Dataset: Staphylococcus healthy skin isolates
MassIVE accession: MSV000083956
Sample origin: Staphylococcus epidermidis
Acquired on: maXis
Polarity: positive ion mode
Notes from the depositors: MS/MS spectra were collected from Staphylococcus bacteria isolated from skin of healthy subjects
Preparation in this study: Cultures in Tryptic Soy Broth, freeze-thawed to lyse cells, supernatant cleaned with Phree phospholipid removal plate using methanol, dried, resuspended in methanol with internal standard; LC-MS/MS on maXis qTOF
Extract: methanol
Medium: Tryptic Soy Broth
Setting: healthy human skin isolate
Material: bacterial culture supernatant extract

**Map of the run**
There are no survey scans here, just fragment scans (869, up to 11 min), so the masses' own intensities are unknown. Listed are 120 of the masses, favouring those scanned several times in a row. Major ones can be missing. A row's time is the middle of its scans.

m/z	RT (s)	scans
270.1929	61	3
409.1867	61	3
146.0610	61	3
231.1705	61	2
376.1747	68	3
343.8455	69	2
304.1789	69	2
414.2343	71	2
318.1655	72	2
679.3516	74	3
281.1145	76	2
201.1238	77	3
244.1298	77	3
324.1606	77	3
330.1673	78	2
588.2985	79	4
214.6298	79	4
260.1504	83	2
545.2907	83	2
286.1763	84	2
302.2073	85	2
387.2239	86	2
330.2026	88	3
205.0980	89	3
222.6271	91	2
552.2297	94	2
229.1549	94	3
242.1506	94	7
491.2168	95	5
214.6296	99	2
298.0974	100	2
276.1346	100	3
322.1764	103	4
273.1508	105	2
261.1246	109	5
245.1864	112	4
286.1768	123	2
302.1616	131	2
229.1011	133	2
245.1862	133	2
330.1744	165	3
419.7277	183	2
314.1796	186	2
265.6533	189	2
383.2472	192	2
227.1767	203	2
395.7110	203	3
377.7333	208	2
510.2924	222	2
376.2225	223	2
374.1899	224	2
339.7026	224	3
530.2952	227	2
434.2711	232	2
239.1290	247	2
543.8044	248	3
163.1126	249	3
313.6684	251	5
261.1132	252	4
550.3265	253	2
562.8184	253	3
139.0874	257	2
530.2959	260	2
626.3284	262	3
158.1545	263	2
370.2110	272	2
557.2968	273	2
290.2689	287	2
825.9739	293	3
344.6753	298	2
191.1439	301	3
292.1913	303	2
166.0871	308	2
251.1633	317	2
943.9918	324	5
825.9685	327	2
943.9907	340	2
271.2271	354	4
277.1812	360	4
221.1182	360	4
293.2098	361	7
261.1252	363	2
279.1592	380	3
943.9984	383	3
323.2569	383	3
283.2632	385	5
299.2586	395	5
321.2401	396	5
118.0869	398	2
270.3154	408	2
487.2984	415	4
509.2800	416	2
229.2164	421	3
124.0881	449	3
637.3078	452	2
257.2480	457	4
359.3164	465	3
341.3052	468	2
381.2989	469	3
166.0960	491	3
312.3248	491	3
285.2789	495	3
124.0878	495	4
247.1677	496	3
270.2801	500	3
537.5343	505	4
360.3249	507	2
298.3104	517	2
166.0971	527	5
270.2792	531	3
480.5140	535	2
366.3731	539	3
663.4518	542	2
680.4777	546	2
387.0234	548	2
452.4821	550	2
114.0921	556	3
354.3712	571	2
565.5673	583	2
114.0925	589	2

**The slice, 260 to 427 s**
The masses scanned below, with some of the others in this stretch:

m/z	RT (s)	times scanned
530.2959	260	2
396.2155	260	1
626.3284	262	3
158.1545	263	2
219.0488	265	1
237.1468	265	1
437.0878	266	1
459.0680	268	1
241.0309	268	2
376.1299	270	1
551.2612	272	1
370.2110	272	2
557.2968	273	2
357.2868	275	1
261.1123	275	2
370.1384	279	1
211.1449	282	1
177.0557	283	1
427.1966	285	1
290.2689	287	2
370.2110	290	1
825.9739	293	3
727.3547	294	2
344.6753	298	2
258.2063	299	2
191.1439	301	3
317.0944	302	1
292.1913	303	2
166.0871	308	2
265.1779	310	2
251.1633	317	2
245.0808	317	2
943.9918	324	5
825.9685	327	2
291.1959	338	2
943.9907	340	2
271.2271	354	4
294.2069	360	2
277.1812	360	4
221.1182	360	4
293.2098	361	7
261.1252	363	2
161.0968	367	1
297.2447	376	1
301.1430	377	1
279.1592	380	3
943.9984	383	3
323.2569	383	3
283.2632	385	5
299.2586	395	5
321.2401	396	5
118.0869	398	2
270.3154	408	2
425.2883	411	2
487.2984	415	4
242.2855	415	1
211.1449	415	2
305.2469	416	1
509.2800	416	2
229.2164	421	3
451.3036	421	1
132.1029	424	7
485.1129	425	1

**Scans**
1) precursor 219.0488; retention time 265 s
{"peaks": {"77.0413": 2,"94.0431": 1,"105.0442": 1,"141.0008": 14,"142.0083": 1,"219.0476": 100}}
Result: Mass differences fit C6H6 to 141.0008. Candidate ion formulas, none certain: C12H11O2S+, score 0.14. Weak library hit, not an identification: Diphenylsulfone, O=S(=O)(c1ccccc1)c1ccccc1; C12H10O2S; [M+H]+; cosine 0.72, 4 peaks.

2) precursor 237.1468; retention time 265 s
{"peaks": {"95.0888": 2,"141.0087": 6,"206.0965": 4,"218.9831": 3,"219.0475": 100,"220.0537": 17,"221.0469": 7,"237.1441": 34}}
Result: Best ion formula, uncertain: C12H22NaO3+. Another ion of the same compound would help confirm this. Some main peaks are unassigned, so the spectrum may be mixed.

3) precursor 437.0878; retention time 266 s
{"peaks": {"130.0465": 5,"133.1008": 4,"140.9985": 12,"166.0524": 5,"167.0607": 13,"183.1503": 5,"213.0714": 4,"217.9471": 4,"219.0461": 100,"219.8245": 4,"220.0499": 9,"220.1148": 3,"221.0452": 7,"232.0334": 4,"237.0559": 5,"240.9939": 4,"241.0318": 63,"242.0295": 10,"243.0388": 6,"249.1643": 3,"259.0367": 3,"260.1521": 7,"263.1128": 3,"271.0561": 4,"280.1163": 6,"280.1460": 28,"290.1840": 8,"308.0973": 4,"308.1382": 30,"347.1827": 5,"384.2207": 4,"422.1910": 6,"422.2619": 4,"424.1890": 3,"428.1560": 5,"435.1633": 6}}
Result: [2M+H]+ of C12H10O2S; a weak lead is Diphenylsulfone, O=S(=O)(c1ccccc1)c1ccccc1 or something close to it. Another ion of the same compound would help confirm this.
Peaks: 133.1008 C10H13+; 140.9985 C6H5O2S+; 221.0452 C12H13S2+; 241.0318 C14H9O2S+ (loss of C10H12O2S)

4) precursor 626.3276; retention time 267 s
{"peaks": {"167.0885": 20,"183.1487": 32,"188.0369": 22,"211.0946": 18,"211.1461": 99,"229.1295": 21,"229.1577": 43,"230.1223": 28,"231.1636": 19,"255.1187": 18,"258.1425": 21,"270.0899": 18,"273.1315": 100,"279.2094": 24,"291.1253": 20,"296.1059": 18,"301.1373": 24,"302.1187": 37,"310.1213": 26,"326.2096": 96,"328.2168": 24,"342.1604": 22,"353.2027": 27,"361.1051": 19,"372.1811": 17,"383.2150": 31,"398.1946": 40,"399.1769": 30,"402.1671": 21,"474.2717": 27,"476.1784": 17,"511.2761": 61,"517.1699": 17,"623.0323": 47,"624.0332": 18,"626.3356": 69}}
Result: Ion C31H44N7O7+, likely [M+H]+ of C31H43N7O7; structure open. Likely class: Carboxylic acids and derivatives. A better scan would help confirm this.
Peaks: 183.1487 C10H19N2O+; 229.1295 C9H17N4O3+; 229.1577 C16H21O+; 342.1604 C22H20N3O+; 626.3356 C31H44N7O7+ precursor

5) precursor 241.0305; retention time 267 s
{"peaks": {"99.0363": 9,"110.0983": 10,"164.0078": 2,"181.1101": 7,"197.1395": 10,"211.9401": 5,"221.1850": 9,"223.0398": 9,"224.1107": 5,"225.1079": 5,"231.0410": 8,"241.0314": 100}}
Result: Elutes with scan 3, and together they fit one molecule, C12H10O2S, as [2M+H]+ there and [M+Na]+ here. That would make the ion C12H10NaO2S+.

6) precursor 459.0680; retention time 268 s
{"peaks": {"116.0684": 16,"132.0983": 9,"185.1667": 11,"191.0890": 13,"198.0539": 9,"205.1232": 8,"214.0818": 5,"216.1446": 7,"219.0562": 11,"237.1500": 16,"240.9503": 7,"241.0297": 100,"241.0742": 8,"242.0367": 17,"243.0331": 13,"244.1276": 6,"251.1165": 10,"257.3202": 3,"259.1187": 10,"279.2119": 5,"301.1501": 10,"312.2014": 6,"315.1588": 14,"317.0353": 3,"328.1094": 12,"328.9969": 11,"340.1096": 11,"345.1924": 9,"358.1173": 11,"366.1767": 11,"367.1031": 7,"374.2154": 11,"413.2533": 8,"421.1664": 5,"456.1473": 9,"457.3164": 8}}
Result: Elutes with scan 3, and together they fit one molecule, C12H10O2S, as [2M+H]+ there and [2M+Na]+ here. [2M+Na]+ of C12H10O2S; best candidate, uncertain: Diphenylsulfone, O=S(=O)(c1ccccc1)c1ccccc1. Another ion of the same compound would help confirm this.
Peaks: 191.0890 C12H15S+; 328.9969 C16H9O4S2+ (loss of C8H11Na); 367.1031 C21H19O4S+ (loss of C3HNaS)

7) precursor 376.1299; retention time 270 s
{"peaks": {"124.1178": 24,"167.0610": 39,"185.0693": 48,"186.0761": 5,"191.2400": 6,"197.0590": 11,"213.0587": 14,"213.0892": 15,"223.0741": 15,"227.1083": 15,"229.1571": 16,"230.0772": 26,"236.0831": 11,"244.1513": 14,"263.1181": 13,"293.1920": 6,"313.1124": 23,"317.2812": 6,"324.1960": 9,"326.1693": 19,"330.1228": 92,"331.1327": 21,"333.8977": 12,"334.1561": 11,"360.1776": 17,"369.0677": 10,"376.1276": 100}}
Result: Mass differences fit CH2O2 to 330.1228. Candidate ion formulas, none certain: C18H22N3O4S+, score 0.52. Top candidate: [M+H]+ of C18H21N3O4S. Assuming C18H22N3O4S+: assigned ions: 330.1228 C17H20N3O2S+, 229.1571 C16H21O+, 213.0587 C10H13O3S+, 186.0761 C8H12NO4+, 185.0693 C11H9N2O+, 167.0610 C11H7N2+. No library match.

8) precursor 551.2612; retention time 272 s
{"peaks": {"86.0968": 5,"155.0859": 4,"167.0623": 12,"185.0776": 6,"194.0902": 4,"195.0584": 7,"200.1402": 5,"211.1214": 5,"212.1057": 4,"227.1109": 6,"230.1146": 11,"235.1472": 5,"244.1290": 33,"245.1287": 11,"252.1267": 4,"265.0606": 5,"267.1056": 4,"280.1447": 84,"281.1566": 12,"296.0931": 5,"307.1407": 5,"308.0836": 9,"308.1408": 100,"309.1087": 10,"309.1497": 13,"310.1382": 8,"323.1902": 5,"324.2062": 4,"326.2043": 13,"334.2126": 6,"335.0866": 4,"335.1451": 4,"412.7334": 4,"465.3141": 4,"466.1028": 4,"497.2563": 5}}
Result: Ion C28H35N6O6+, likely [M+H]+ of C28H34N6O6; structure open. Likely class: Carboxylic acids and derivatives. A better scan would help confirm this.
Peaks: 86.0968 C5H12N+; 155.0859 C12H11+; 200.1402 C9H18N3O2+; 211.1214 C14H15N2+; 212.1057 C14H14NO+; 235.1472 C18H19+; 244.1290 C10H18N3O4+; 245.1287 C14H17N2O2+; 252.1267 C14H14N5+; 265.0606 C15H9N2O3+; 280.1447 C17H18N3O+; 310.1382 C14H20N3O5+; 323.1902 C12H27N4O6+; 335.0866 C16H11N6O3+

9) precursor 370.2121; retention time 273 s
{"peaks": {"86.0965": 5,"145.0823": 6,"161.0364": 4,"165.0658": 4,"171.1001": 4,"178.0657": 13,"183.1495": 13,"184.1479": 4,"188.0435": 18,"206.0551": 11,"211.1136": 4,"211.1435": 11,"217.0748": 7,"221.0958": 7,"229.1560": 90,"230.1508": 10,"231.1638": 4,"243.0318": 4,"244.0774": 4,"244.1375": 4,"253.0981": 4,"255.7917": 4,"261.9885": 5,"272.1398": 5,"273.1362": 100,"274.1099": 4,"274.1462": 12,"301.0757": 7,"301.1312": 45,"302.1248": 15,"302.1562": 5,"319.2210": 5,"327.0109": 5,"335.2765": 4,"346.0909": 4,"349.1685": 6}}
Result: Fragments with one fitting formula: 86.0965 C5H12N+. Candidate ion formulas, none certain: C21H28N3O3+, score 0.21. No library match.

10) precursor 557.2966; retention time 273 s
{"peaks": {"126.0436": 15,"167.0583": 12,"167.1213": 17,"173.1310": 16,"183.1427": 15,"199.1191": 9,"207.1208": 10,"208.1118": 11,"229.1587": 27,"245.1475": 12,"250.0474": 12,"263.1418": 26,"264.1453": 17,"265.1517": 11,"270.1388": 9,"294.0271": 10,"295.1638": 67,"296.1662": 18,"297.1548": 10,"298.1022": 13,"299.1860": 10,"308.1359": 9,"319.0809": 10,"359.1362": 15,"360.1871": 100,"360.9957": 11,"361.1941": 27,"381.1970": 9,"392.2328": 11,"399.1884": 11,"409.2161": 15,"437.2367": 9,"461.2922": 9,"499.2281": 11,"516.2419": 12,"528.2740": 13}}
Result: Ion C29H41N4O7+, likely [M+H]+ of C29H40N4O7; structure open. A better scan would help confirm this.
Peaks: 173.1310 C13H17+; 199.1191 C8H15N4O2+; 208.1118 C15H14N+; 229.1587 C16H21O+; 245.1475 C11H21N2O4+; 264.1453 C11H22NO6+; 297.1548 C13H21N4O4+; 298.1022 C12H16N3O6+; 319.0809 C16H15O7+; 359.1362 C17H19N4O5+ (loss of C12H22O2); 392.2328 C24H30N3O2+ (loss of C5H11NO5); 528.2740 C28H38N3O7+ (loss of CH3N)

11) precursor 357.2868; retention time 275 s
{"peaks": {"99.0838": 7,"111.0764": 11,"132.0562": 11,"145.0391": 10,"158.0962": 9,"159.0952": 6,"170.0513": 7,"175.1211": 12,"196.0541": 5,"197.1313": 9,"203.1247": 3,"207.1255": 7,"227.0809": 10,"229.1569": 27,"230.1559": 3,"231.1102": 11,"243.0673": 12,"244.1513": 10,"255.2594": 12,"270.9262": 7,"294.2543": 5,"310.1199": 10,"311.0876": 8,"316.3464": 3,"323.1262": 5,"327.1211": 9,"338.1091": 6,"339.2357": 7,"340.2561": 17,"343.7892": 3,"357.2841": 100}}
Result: Best ion formula, uncertain: C18H37N4O3+. A better scan would help confirm this.

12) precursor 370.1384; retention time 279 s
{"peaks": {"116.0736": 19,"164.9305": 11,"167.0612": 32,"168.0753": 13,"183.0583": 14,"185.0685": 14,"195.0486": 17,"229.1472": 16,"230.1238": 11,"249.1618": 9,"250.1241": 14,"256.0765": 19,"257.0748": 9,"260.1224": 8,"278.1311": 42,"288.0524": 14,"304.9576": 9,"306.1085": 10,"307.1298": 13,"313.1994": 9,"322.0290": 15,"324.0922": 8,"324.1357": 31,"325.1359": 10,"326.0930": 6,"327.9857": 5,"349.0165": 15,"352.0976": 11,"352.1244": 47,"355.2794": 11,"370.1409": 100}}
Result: Mass differences fit CH2O2 to 324.1357, C8H13NO5 to 167.0612. No formula scored well. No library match.

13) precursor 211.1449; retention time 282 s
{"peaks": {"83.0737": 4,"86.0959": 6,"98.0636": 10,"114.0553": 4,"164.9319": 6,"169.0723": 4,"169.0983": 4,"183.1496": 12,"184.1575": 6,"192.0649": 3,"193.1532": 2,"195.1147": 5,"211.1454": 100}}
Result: Ion C11H19N2O2+, likely [M+H]+ of C11H18N2O2; structure open. Likely class: Carboxylic acids and derivatives. A better scan would help confirm this.
Peaks: 86.0959 C5H12N+ (loss of C6H7NO2); 114.0553 C5H8NO2+ (loss of C6H11N); 169.0983 C8H13N2O2+ (loss of C3H6); 183.1496 C10H19N2O+ (loss of CO); 195.1147 C10H15N2O2+ (loss of CH4); 211.1454 C11H19N2O2+ precursor
Candidates for C11H18N2O2 [M+H]+, with the chance of each: Cyclo(proline-leucine), CC(C)CC1NC(=O)C2CCCN2C1=O, p=0.28; CCCCC1NC(=O)C2CCCN2C1=O, p=0.04; other, p=0.68

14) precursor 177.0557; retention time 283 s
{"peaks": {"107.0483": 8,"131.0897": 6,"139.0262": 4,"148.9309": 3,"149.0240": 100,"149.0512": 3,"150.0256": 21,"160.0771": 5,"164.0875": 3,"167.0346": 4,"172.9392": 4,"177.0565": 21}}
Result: Composition C10H9O3+; not identified further. A better scan would help confirm this.
Peaks: 107.0483 C7H7O+ (loss of C3H2O2); 149.0240 C8H5O3+ (loss of C2H4); 177.0565 C10H9O3+ precursor
Candidates for C10H10O4 [M+H-H2O]+, with the chance of each: Monoethyl phthalate, CCOC(=O)c1ccccc1C(=O)O, p=0.32; other, p=0.68

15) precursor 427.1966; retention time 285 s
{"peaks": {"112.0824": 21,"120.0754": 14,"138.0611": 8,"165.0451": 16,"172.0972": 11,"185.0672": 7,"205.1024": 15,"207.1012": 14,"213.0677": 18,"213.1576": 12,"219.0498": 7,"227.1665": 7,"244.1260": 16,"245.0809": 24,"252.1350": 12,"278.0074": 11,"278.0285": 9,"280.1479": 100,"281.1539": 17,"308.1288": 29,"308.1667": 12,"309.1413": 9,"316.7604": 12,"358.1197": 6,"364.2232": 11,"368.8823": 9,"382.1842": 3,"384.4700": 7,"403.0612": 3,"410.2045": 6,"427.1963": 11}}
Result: Ion C22H27N4O5+, likely [M+H]+ of C22H26N4O5; structure open. A better scan would help confirm this.
Peaks: 120.0754 C3H10N3O2+; 172.0972 C8H14NO3+; 185.0672 C6H9N4O3+; 205.1024 C16H13+; 207.1012 C12H15O3+; 213.1576 C11H21N2O2+; 219.0498 C9H7N4O3+; 244.1260 C10H18N3O4+ (loss of C12H9NO); 245.0809 C14H13O4+ (loss of C8H14N4O); 308.1288 C19H18NO3+ (loss of C3H9N3O2); 308.1667 C20H22NO2+ (loss of C2H5N3O3); 309.1413 C15H21N2O5+ (loss of C7H6N2); 427.1963 C22H27N4O5+ precursor
Candidates for C22H26N4O5 [M+H]+, with the chance of each: CC(C)CC(NC(=O)c1cc2c(cn1)[nH]c1ccccc12)C(=O)NC(C(=O)O)C(C)O, p=0.05; CCC(C)C(NC(=O)c1cc2c(cn1)[nH]c1ccccc12)C(=O)NC(C(=O)O)C(C)O, p=0.05; other, p=0.90

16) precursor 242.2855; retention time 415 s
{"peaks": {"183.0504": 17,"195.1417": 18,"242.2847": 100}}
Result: Best ion formula, uncertain: C16H36N+. A better scan would help confirm this.

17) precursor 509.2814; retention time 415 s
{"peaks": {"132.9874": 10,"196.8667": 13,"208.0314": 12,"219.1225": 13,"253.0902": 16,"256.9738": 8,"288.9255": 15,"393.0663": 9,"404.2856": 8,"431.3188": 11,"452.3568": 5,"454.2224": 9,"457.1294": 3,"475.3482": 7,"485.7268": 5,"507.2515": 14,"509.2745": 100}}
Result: Best ion formula, uncertain: C29H43NaO4P+. Another ion of the same compound would help confirm this.

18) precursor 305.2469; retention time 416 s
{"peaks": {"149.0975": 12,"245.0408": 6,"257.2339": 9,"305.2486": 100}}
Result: Best ion formula, uncertain: C20H33O2+.

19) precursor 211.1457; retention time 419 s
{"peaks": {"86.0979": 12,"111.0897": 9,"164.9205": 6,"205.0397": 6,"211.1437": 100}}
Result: Ion C11H19N2O2+, likely [M+H]+ of C11H18N2O2; structure open. A better scan would help confirm this.
Peaks: 86.0979 C5H12N+ (loss of C6H7NO2); 111.0897 C6H11N2+ (loss of C5H8O2); 211.1437 C11H19N2O2+ precursor
Candidates for C11H18N2O2 [M+H]+, with the chance of each: Cyclo(proline-leucine), CC(C)CC1NC(=O)C2CCCN2C1=O, p=0.33; CCCCC1NC(=O)C2CCCN2C1=O, p=0.08; other, p=0.59

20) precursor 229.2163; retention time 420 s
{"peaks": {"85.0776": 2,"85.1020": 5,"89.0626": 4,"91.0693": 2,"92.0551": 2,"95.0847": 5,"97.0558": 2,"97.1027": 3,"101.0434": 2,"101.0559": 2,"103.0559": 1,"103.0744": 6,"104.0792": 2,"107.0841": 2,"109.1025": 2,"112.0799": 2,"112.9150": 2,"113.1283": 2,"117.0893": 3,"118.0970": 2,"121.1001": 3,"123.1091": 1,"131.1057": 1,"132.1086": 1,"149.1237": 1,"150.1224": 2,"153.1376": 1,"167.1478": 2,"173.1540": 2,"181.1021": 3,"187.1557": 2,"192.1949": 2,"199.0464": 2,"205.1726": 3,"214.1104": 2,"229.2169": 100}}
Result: Best ion formula, uncertain: C14H29O2+.

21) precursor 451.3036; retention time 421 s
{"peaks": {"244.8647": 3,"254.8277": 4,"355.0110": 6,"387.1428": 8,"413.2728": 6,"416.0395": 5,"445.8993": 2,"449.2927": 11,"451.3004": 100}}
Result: Best ion formula, uncertain: C24H44NaO6+. Another ion of the same compound would help confirm this.

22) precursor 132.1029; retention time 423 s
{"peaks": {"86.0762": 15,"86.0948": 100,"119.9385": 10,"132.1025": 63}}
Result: Best ion formula, uncertain: C6H14NO2+.
Peaks: 86.0948 C5H12N+ (loss of CH2O2); 132.1025 C6H14NO2+ precursor

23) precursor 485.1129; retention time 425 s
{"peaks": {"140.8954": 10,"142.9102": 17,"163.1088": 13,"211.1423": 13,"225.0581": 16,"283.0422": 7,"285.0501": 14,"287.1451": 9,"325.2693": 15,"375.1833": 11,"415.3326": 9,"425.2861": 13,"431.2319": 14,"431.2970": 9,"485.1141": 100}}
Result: Best ion formula, uncertain: C23H21F3N2NaO3S+. Another ion of the same compound would help confirm this.

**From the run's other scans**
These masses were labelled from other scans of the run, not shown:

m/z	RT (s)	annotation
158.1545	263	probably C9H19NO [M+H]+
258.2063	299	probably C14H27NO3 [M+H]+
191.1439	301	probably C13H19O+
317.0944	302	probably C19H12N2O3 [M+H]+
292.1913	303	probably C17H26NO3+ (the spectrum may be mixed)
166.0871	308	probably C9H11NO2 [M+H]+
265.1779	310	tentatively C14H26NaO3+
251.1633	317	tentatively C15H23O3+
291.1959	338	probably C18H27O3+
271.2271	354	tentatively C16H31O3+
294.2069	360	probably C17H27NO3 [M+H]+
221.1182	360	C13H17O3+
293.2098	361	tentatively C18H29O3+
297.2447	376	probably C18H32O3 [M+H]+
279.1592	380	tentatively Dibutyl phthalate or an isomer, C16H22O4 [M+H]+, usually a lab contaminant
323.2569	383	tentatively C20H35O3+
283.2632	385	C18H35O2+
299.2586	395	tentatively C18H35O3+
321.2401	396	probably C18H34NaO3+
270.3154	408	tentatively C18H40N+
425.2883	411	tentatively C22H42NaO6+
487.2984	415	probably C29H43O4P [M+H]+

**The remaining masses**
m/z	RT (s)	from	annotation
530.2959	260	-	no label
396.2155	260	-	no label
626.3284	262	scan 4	probably C31H43N7O7 [M+H]+
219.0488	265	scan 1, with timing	probably [M+H]+ of the molecule that gives 437.0878 (tentatively Diphenylsulfone or an isomer), usually a lab contaminant
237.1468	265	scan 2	tentatively C12H22NaO3+ (the spectrum may be mixed)
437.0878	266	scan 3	tentatively Diphenylsulfone or an isomer, C12H10O2S [2M+H]+, usually a lab contaminant
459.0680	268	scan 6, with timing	probably [2M+Na]+ of the molecule that gives 437.0878 (tentatively Diphenylsulfone or an isomer), usually a lab contaminant
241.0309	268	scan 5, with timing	probably [M+Na]+ of the molecule that gives 437.0878 (tentatively Diphenylsulfone or an isomer), usually a lab contaminant
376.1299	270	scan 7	no label
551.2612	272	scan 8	probably C28H34N6O6 [M+H]+
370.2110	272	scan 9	no label
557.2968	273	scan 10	probably C29H40N4O7 [M+H]+
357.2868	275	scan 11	tentatively C18H37N4O3+
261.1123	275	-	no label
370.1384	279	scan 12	no label
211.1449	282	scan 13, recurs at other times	probably C11H18N2O2 [M+H]+ (perhaps background, or a peak's tail)
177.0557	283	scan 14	probably C10H9O3+
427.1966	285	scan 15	probably C22H26N4O5 [M+H]+
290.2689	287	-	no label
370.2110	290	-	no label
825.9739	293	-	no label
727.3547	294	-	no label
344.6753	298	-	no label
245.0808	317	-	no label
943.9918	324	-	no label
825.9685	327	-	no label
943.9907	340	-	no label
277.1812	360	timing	probably [M+H-NH3]+ of the molecule that gives 294.2069 (C17H27NO3)
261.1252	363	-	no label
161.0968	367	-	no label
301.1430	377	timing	probably [M+Na]+ of the molecule that gives 279.1592 (tentatively Dibutyl phthalate or an isomer), usually a lab contaminant
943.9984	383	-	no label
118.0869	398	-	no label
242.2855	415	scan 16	tentatively C16H36N+
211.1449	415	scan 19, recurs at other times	probably C11H18N2O2 [M+H]+ (perhaps background, or a peak's tail)
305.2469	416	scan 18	tentatively C20H33O2+
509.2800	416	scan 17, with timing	probably [M+Na]+ of the molecule that gives 487.2984 (C29H43O4P)
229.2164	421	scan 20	tentatively C14H29O2+
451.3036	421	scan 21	tentatively C24H44NaO6+
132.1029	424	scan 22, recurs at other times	tentatively C6H14NO2+ (perhaps background, or a peak's tail)
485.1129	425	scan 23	tentatively C23H21F3N2NaO3S+

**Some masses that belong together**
- At 266 s, 4 masses probably come from one molecule, tentatively Diphenylsulfone or an isomer (C12H10O2S), usually a lab contaminant: 437.0878 [2M+H]+, 219.0488 [M+H]+, 241.0309 [M+Na]+ and 459.0680 [2M+Na]+.
- At 360 s, 2 masses probably come from one molecule, C17H27NO3: 294.2069 [M+H]+ and 277.1812 [M+H-NH3]+.
- At 380 s, 2 masses probably come from one molecule, tentatively Dibutyl phthalate or an isomer (C16H22O4), usually a lab contaminant: 279.1592 [M+H]+ and 301.1430 [M+Na]+.
- At 415 s, 2 masses probably come from one molecule, C29H43O4P: 487.2984 [M+H]+ and 509.2800 [M+Na]+.